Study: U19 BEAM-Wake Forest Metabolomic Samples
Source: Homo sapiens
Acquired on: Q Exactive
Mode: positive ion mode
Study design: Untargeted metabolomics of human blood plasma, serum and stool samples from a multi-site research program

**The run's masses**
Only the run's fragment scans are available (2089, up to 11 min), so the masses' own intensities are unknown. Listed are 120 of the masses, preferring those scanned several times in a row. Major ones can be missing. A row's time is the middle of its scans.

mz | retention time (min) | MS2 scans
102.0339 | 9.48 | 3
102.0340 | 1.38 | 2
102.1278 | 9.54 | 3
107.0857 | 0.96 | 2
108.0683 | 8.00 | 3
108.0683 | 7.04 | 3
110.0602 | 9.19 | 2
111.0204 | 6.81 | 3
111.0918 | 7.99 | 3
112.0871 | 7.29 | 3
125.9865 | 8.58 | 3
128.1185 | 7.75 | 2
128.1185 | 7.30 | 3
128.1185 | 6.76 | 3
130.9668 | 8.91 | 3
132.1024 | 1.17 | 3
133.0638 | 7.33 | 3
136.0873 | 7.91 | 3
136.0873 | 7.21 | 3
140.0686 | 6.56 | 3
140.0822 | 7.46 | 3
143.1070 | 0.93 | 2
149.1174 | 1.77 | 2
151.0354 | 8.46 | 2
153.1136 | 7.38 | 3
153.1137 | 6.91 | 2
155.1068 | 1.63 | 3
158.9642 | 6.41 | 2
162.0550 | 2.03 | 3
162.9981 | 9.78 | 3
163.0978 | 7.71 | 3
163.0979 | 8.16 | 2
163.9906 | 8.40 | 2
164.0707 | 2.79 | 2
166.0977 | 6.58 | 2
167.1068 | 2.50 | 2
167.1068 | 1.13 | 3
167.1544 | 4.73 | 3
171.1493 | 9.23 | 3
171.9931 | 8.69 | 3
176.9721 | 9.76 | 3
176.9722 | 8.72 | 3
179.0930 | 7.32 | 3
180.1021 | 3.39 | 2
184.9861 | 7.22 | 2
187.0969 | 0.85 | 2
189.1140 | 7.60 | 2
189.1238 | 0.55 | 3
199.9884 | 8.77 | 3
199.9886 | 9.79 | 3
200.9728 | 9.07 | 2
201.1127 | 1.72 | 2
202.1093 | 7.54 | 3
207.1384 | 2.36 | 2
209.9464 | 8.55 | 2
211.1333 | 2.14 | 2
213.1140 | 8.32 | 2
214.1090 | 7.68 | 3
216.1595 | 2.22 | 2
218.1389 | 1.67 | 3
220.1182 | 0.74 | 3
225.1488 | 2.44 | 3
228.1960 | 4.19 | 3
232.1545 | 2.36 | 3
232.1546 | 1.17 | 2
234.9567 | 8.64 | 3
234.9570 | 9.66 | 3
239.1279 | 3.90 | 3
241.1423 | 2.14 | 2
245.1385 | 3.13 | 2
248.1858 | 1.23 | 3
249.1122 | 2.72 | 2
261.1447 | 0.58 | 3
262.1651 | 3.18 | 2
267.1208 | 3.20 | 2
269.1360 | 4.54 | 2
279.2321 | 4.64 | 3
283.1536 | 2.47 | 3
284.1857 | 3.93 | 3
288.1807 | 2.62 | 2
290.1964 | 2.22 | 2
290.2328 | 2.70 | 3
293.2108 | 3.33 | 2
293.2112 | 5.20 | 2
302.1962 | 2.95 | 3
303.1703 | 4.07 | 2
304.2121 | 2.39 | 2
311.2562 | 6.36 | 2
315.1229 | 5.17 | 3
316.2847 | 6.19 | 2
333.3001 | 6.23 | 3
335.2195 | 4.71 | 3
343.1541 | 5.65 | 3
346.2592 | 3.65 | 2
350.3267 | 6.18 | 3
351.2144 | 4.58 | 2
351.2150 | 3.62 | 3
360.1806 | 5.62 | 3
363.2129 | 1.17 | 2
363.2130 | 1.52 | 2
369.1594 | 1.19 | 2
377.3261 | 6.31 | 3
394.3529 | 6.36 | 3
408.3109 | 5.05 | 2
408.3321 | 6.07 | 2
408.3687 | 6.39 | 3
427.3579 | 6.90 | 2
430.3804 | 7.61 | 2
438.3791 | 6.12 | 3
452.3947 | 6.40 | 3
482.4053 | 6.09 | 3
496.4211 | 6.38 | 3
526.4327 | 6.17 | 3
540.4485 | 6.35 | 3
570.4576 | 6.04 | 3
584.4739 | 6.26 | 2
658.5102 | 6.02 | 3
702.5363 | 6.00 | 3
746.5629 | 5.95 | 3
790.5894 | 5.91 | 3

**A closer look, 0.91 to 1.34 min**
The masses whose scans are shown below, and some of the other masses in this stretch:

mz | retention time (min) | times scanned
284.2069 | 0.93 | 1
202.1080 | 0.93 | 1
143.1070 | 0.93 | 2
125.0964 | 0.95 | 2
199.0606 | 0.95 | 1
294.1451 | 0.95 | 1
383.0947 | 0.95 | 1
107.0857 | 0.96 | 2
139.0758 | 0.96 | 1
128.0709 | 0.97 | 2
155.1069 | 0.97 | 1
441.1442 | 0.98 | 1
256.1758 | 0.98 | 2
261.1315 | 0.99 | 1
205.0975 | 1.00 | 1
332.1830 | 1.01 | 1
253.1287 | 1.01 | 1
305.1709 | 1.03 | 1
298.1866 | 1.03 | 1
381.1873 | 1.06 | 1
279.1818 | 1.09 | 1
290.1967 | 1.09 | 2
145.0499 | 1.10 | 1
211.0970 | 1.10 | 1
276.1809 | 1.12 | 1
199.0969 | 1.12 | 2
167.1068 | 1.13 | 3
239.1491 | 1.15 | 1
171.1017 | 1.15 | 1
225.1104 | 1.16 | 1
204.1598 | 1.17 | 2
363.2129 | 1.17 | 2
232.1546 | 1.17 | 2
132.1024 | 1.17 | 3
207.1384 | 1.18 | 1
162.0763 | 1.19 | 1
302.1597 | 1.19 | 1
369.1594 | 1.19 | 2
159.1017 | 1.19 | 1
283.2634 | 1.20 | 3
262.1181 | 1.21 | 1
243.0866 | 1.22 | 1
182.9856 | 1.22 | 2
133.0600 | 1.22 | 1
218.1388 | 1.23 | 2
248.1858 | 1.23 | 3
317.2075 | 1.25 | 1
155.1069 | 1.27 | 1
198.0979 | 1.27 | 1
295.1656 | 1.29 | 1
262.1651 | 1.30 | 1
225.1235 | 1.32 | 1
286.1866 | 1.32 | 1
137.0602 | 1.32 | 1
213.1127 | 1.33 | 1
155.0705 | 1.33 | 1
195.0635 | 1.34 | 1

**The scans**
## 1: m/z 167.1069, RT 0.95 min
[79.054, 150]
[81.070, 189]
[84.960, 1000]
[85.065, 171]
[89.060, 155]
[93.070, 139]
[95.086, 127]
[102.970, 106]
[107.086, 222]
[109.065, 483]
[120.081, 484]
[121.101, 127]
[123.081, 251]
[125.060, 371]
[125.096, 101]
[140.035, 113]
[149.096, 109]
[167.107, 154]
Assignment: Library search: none. No confident formula. Losses from the precursor: C3H6 to 125.060, CH2O2 to 121.101, C2H4O2 to 107.086, C6H6 to 89.060. Low-mass fragments fit 149.096 C10H13O+, 125.096 C8H13O+, 125.060 C7H9O2+, 123.081 C8H11O+, 121.101 C9H13+, 120.081 C8H10N+, 109.065 C7H9O+, 107.086 C8H11+, 95.086 C7H11+, 93.070 C7H9+, 89.060 C4H9O2+, 85.065 C5H9O+, 81.070 C6H9+, 79.054 C6H7+. Possible markers: 120.081 (phenylalanine immonium), 89.060 (polyethylene glycol unit).

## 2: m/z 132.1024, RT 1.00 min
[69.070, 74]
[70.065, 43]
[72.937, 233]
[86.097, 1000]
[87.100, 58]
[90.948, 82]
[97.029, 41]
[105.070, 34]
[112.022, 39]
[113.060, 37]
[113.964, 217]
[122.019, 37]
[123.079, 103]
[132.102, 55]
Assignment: The ion is C6H14NO2+. Likely class: Carboxylic acids and derivatives. May be an in-source fragment.
Assigned peaks: 132.102 C6H14NO2+ (precursor); 86.097 C5H12N+; 70.065 C4H8N+; 69.070 C5H9+

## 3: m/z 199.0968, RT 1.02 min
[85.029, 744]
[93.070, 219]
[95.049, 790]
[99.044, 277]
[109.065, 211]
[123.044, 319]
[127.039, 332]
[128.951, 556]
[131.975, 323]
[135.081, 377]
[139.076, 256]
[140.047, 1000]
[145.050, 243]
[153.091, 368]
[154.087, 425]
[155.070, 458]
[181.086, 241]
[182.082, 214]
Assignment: Best formula C10H14O4 as [M+H]+; not identified further.
Assigned peaks: 181.086 C10H13O3+; 155.070 C8H11O3+; 153.091 C9H13O2+; 145.050 C6H9O4+; 140.047 C7H8O3+•; 139.076 C8H11O2+; 135.081 C9H11O+; 127.039 C6H7O3+; 123.044 C7H7O2+; 109.065 C7H9O+; 99.044 C5H7O2+; 95.049 C6H7O+; 93.070 C7H9+; 85.029 C4H5O2+

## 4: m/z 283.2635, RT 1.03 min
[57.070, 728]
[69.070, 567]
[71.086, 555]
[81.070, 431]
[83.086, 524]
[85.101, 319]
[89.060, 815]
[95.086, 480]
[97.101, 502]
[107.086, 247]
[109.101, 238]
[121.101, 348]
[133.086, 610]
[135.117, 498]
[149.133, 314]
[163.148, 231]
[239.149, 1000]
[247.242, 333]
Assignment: The ion is C18H35O2+.
Assigned peaks: 247.242 C18H31+; 149.133 C11H17+; 135.117 C10H15+; 121.101 C9H13+; 109.101 C8H13+; 107.086 C8H11+; 97.101 C7H13+; 95.086 C7H11+; 85.101 C6H13+; 83.086 C6H11+; 81.070 C6H9+; 71.086 C5H11+; 69.070 C5H9+; 57.070 C4H9+

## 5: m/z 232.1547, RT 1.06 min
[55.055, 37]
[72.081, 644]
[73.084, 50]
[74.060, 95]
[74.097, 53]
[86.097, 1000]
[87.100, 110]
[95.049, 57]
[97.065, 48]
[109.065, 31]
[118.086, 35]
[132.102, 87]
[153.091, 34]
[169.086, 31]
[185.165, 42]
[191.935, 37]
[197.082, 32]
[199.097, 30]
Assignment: The ion is C11H22NO4+.
Assigned peaks: 132.102 C6H14NO2+; 97.065 C6H9O+; 95.049 C6H7O+; 86.097 C5H12N+; 74.097 C4H12N+; 74.060 C3H8NO+; 72.081 C4H10N+

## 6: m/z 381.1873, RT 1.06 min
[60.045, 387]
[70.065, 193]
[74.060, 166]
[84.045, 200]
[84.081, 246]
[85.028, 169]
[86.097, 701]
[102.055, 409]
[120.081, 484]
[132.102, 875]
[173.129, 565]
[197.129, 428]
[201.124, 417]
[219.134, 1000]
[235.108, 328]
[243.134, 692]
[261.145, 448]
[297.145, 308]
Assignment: Likely formula C15H28N2O9 ([M+H]+, ion C15H29N2O9+).
Assigned peaks: 297.145 C14H21N2O5+; 261.145 C11H21N2O5+; 243.134 C11H19N2O4+; 235.108 C12H15N2O3+; 219.134 C9H19N2O4+; 201.124 C9H17N2O3+; 197.129 C10H17N2O2+; 173.129 C8H17N2O2+; 132.102 C6H14NO2+; 120.081 C8H10N+; 102.055 C4H8NO2+; 86.097 C5H12N+; 85.028 C4H5O2+; 84.081 C5H10N+; 84.045 C4H6NO+; 74.060 C3H8NO+; 70.065 C4H8N+; 60.045 C2H6NO+

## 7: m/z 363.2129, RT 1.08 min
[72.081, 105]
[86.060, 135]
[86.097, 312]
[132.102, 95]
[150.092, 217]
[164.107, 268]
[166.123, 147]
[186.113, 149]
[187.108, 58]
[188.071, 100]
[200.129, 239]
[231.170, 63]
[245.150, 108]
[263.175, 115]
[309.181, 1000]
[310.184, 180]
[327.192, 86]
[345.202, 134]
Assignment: Likely formula C16H30N2O7 ([M+H]+, ion C16H31N2O7+).
Assigned peaks: 345.202 C16H29N2O6+; 327.192 C16H27N2O5+; 309.181 C16H25N2O4+; 263.175 C15H23N2O2+; 245.150 C11H21N2O4+; 231.170 C11H23N2O3+; 200.129 C10H18NO3+; 188.071 C11H10NO2+; 187.108 C8H15N2O3+; 186.113 C9H16NO3+; 166.123 C10H16NO+; 164.107 C10H14NO+; 150.092 C9H12NO+; 132.102 C6H14NO2+; 86.097 C5H12N+; 86.060 C4H8NO+; 72.081 C4H10N+

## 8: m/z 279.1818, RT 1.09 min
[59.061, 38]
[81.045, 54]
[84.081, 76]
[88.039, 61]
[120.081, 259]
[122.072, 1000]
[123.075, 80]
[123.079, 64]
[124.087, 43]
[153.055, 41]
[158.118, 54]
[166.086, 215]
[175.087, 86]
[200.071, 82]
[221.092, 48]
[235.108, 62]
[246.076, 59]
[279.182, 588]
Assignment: Ion formula probably C14H23N4O2+.
Assigned peaks: 279.182 C14H23N4O2+ (precursor); 175.087 C10H11N2O+; 166.086 C9H12NO2+; 158.118 C8H16NO2+; 124.087 C6H10N3+; 122.072 C6H8N3+; 120.081 C8H10N+; 88.039 C3H6NO2+; 84.081 C5H10N+; 81.045 C4H5N2+

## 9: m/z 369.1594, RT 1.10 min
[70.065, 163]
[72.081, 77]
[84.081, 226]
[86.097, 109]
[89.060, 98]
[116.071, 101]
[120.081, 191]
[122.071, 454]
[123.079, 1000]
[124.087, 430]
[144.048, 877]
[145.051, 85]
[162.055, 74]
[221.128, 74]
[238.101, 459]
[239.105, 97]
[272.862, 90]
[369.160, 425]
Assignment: Ion formula probably C16H25N4O4S+.
Assigned peaks: 369.160 C16H25N4O4S+ (precursor); 238.101 C11H16N3OS+; 221.128 C12H17N2O2+; 162.055 C9H8NO2+; 144.048 C6H10NOS+; 124.087 C6H10N3+; 123.079 C6H9N3+•; 122.071 C6H8N3+; 120.081 C8H10N+; 116.071 C5H10NO2+; 86.097 C5H12N+; 84.081 C5H10N+; 72.081 C4H10N+; 70.065 C4H8N+

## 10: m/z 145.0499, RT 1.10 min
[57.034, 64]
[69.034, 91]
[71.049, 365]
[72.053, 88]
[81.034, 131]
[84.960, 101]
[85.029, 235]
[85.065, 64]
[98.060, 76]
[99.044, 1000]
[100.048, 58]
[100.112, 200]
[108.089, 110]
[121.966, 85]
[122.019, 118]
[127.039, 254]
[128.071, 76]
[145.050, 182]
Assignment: The ion is C6H9O4+.
Assigned peaks: 145.050 C6H9O4+ (precursor); 127.039 C6H7O3+; 99.044 C5H7O2+; 85.029 C4H5O2+; 81.034 C5H5O+; 71.049 C4H7O+; 69.034 C4H5O+; 57.034 C3H5O+

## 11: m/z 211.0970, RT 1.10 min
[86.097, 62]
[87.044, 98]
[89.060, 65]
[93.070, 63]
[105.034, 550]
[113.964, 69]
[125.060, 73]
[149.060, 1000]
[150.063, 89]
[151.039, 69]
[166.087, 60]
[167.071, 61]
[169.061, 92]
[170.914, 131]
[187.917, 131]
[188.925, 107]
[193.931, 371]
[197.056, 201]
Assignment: Ion formula probably C11H15O4+.
Assigned peaks: 167.071 C9H11O3+; 151.039 C8H7O3+; 149.060 C9H9O2+; 125.060 C7H9O2+; 105.034 C7H5O+; 93.070 C7H9+; 89.060 C4H9O2+; 87.044 C4H7O2+
Ranked candidates for C11H14O4 [M+H]+: 2-(2-Hydroxyethoxy)ethyl benzoate, O=C(OCCOCCO)c1ccccc1: 32%; none of these: 68%

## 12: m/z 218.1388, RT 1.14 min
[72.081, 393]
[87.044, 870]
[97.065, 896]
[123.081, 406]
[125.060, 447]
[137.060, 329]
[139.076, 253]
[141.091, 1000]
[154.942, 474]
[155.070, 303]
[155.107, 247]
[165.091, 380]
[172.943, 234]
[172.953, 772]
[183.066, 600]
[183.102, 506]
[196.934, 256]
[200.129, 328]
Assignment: The ion is C10H20NO4+.
Assigned peaks: 200.129 C10H18NO3+; 183.102 C10H15O3+; 165.091 C10H13O2+; 155.107 C9H15O2+; 155.070 C8H11O3+; 141.091 C8H13O2+; 139.076 C8H11O2+; 137.060 C8H9O2+; 125.060 C7H9O2+; 123.081 C8H11O+; 97.065 C6H9O+; 87.044 C4H7O2+

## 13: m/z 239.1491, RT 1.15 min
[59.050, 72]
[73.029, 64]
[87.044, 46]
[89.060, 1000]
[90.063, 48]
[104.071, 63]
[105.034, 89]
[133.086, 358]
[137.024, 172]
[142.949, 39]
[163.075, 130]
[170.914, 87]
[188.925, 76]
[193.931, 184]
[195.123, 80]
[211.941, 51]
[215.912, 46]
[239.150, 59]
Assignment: Likely formula C10H22O6 ([M+H]+, ion C10H23O6+).
Assigned peaks: 239.150 C10H23O6+ (precursor); 195.123 C8H19O5+; 133.086 C6H13O3+; 105.034 C7H5O+; 89.060 C4H9O2+; 87.044 C4H7O2+; 73.029 C3H5O2+; 59.050 C3H7O+
Ranked candidates for C10H22O6 [M+H]+: pentaethylene glycol, OCCOCCOCCOCCOCCO: 45%; none of these: 55%

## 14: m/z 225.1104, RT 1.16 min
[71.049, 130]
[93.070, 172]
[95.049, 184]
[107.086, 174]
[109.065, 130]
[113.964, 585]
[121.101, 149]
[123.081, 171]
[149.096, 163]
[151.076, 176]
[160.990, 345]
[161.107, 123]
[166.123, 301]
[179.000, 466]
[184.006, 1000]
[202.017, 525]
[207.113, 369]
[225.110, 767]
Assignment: Ion formula probably C10H18NaO4+. A better scan would help confirm this. Some main peaks are unassigned, so the spectrum may be mixed.

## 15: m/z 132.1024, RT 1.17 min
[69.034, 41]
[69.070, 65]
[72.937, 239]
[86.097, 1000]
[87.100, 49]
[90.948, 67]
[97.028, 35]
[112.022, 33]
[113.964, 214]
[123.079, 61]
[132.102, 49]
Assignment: Likely formula C6H13NO2 ([M+H]+, ion C6H14NO2+).
Assigned peaks: 132.102 C6H14NO2+ (precursor); 86.097 C5H12N+; 69.070 C5H9+; 69.034 C4H5O+
Ranked candidates for C6H13NO2 [M+H]+: Leucine, CC(C)CC(N)C(=O)O: 22%; Isoleucine, CCC(C)C(N)C(=O)O: 12%; Norleucine, CCCCC(N)C(=O)O: 5%; none of these: 61%

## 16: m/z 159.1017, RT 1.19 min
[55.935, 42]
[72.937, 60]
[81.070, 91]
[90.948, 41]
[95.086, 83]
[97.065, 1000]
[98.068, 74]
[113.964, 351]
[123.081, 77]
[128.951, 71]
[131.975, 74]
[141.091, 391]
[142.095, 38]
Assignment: Likely formula C8H14O3 ([M+H]+, ion C8H15O3+).
Assigned peaks: 141.091 C8H13O2+; 123.081 C8H11O+; 97.065 C6H9O+; 95.086 C7H11+; 81.070 C6H9+

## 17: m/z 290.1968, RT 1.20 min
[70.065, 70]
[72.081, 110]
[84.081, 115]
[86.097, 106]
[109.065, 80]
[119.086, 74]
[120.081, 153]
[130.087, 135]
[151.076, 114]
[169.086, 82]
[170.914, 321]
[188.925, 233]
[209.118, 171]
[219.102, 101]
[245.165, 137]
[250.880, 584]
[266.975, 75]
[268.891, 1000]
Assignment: The ion is C14H28NO5+. A better scan would help confirm this. Some main peaks are unassigned, so the spectrum may be mixed.

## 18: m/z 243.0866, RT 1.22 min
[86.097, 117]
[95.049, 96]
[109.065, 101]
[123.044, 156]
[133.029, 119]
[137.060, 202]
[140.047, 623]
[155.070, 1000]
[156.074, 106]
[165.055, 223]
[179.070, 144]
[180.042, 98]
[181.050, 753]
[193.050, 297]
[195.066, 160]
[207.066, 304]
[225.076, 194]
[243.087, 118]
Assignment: Formula only (level 4): C11H14O6, [M+H]+.
Assigned peaks: 243.087 C11H15O6+ (precursor); 225.076 C11H13O5+; 207.066 C11H11O4+; 195.066 C10H11O4+; 193.050 C10H9O4+; 181.050 C9H9O4+; 179.070 C10H11O3+; 165.055 C9H9O3+; 155.070 C8H11O3+; 140.047 C7H8O3+•; 137.060 C8H9O2+; 133.029 C8H5O2+; 123.044 C7H7O2+; 109.065 C7H9O+; 95.049 C6H7O+

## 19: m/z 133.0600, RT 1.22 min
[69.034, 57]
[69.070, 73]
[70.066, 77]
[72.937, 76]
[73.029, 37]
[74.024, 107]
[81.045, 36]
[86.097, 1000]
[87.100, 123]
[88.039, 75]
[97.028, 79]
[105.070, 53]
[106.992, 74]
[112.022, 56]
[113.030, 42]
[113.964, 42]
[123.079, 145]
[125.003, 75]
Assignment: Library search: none. No confident formula. Low-mass fragments fit 88.039 C3H6NO2+, 74.024 C2H4NO2+, 70.066 C4H8N+.

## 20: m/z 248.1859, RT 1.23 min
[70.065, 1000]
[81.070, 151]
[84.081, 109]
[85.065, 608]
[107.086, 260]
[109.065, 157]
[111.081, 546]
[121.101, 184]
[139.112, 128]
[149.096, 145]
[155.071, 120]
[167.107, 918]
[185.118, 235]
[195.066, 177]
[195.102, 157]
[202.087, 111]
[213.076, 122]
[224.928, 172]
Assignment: The ion is C12H26NO4+.
Assigned peaks: 185.118 C10H17O3+; 167.107 C10H15O2+; 149.096 C10H13O+; 139.112 C9H15O+; 121.101 C9H13+; 111.081 C7H11O+; 109.065 C7H9O+; 107.086 C8H11+; 85.065 C5H9O+; 81.070 C6H9+

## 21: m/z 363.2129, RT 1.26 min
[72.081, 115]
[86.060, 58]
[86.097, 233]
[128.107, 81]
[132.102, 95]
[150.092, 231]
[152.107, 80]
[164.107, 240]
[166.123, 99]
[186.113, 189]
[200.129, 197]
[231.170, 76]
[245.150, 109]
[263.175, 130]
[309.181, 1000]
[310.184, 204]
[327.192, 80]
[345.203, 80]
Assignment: Likely formula C16H30N2O7 ([M+H]+, ion C16H31N2O7+).
Assigned peaks: 345.203 C16H29N2O6+; 327.192 C16H27N2O5+; 309.181 C16H25N2O4+; 263.175 C15H23N2O2+; 245.150 C11H21N2O4+; 231.170 C11H23N2O3+; 200.129 C10H18NO3+; 186.113 C9H16NO3+; 166.123 C10H16NO+; 164.107 C10H14NO+; 152.107 C9H14NO+; 150.092 C9H12NO+; 132.102 C6H14NO2+; 128.107 C7H14NO+; 86.097 C5H12N+; 86.060 C4H8NO+; 72.081 C4H10N+

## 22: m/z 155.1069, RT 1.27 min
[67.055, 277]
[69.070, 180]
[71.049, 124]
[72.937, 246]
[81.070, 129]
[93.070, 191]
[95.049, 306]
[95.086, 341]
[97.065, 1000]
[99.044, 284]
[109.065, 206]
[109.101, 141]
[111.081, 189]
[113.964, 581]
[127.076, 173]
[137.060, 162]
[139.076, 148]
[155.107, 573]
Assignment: Likely formula C9H14O2 ([M+H]+, ion C9H15O2+).
Assigned peaks: 155.107 C9H15O2+ (precursor); 139.076 C8H11O2+; 127.076 C7H11O2+; 111.081 C7H11O+; 109.101 C8H13+; 109.065 C7H9O+; 99.044 C5H7O2+; 97.065 C6H9O+; 95.086 C7H11+; 95.049 C6H7O+; 93.070 C7H9+; 81.070 C6H9+; 71.049 C4H7O+; 69.070 C5H9+; 67.055 C5H7+
Ranked candidates for C9H14O2 [M+H]+: 4-methyloct-3-ene-2,7-dione, CC(=O)C=C(C)CCC(C)=O: 6%; 3-methyloct-3-ene-2,7-dione, CC(=O)CCC=C(C)C(C)=O: 6%; none of these: 88%

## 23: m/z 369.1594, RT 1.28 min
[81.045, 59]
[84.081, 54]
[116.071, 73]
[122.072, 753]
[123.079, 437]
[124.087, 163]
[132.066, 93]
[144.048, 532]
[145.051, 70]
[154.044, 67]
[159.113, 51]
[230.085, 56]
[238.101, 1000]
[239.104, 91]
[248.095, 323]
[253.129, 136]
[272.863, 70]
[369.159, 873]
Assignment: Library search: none. Candidate ion formulas, none certain: C16H25N4O4S+, score 0.27. Low-mass fragments fit 159.113 C7H15N2O2+, 132.066 C5H10NO3+, 124.087 C6H10N3+, 122.072 C6H8N3+, 116.071 C5H10NO2+, 84.081 C5H10N+, 81.045 C4H5N2+.

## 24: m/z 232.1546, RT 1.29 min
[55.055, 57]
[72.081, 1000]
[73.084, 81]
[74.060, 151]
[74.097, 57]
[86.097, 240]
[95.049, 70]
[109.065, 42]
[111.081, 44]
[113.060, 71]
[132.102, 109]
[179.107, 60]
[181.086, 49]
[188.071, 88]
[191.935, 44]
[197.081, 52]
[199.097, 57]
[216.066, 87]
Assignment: The ion is C11H22NO4+.
Assigned peaks: 179.107 C11H15O2+; 132.102 C6H14NO2+; 113.060 C6H9O2+; 111.081 C7H11O+; 109.065 C7H9O+; 95.049 C6H7O+; 86.097 C5H12N+; 74.097 C4H12N+; 74.060 C3H8NO+; 72.081 C4H10N+; 55.055 C4H7+

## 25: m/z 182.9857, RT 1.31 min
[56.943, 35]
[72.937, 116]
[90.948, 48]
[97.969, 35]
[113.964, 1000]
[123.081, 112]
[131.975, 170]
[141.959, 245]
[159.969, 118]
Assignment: Reads as inorganic or metal-containing ion.

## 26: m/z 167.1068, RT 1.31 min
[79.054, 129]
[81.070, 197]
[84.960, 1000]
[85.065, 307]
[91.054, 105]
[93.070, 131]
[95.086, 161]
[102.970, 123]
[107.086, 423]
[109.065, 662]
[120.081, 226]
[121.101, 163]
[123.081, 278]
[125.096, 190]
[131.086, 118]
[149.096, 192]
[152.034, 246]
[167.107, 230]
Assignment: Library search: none. No confident formula. Losses from the precursor: H2O to 149.096, C2H2O to 125.096, CH2O2 to 121.101, C2H4O2 to 107.086. Low-mass fragments fit 149.096 C10H13O+, 125.096 C8H13O+, 123.081 C8H11O+, 121.101 C9H13+, 120.081 C8H10N+, 109.065 C7H9O+, 107.086 C8H11+, 95.086 C7H11+, 93.070 C7H9+, 91.054 C7H7+, 85.065 C5H9O+, 81.070 C6H9+, 79.054 C6H7+. Possible markers: 120.081 (phenylalanine immonium).

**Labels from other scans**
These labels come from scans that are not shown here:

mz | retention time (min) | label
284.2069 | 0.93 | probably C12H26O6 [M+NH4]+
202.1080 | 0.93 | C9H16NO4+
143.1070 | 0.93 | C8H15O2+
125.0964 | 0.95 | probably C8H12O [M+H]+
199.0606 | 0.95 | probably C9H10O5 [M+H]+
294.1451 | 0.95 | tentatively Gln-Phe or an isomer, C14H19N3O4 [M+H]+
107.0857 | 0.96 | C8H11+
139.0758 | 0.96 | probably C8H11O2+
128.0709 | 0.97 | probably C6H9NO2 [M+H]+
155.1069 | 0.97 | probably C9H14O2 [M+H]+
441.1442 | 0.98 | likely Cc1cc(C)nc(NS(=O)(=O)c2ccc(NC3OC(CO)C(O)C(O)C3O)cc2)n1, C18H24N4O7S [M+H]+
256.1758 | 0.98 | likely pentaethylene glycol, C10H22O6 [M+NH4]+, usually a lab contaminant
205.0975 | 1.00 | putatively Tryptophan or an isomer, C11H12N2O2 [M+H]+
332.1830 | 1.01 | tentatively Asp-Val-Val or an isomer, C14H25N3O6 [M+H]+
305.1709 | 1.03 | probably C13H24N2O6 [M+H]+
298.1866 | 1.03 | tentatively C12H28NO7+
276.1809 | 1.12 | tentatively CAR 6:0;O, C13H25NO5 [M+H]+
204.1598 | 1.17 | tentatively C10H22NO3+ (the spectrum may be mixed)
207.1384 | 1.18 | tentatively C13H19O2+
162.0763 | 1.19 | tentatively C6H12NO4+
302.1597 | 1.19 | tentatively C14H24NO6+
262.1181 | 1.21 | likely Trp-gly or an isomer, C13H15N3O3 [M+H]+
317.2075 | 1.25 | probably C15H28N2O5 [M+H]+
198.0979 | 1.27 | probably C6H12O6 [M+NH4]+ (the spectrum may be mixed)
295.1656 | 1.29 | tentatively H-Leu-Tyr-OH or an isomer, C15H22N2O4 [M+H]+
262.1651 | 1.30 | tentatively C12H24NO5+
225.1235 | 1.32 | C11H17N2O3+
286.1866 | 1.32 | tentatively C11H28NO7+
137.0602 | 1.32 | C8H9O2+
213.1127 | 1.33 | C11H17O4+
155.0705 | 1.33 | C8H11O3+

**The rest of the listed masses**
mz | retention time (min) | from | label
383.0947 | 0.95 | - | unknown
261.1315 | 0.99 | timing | probably [M+Na]+ of the molecule that gives 256.1758 (likely pentaethylene glycol), usually a lab contaminant
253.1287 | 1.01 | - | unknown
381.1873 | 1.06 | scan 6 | probably C15H28N2O9 [M+H]+
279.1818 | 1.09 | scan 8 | tentatively C14H23N4O2+
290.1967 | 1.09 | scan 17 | probably C14H28NO5+ (the spectrum may be mixed)
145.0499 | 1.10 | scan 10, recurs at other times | C6H9O4+ (perhaps background, or a peak's tail)
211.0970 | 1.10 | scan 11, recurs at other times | tentatively C11H15O4+ (perhaps background, or a peak's tail)
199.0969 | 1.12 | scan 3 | probably C10H14O4 [M+H]+
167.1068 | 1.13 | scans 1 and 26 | unknown
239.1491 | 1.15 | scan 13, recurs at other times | probably C10H22O6 [M+H]+ (perhaps background, or a peak's tail)
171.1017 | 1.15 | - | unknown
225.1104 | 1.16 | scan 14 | tentatively C10H18NaO4+ (the spectrum may be mixed)
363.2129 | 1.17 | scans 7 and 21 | probably C16H30N2O7 [M+H]+
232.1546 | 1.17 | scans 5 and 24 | C11H22NO4+
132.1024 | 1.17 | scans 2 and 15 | probably C6H13NO2 [M+H]+
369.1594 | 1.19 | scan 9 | tentatively C16H25N4O4S+
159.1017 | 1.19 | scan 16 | probably C8H14O3 [M+H]+
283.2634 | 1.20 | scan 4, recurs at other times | C18H35O2+ (perhaps background, or a peak's tail)
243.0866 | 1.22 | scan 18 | probably C11H14O6 [M+H]+
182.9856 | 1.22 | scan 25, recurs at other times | probably an inorganic or metal-containing ion (perhaps background, or a peak's tail)
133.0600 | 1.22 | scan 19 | unknown
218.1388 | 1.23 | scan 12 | C10H20NO4+
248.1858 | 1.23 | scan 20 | C12H26NO4+
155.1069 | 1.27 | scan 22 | probably C9H14O2 [M+H]+
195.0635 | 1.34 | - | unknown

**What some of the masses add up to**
- At 0.98 min, 2 masses probably come from one molecule, likely pentaethylene glycol (C10H22O6), usually a lab contaminant: 256.1758 [M+NH4]+ and 261.1315 [M+Na]+.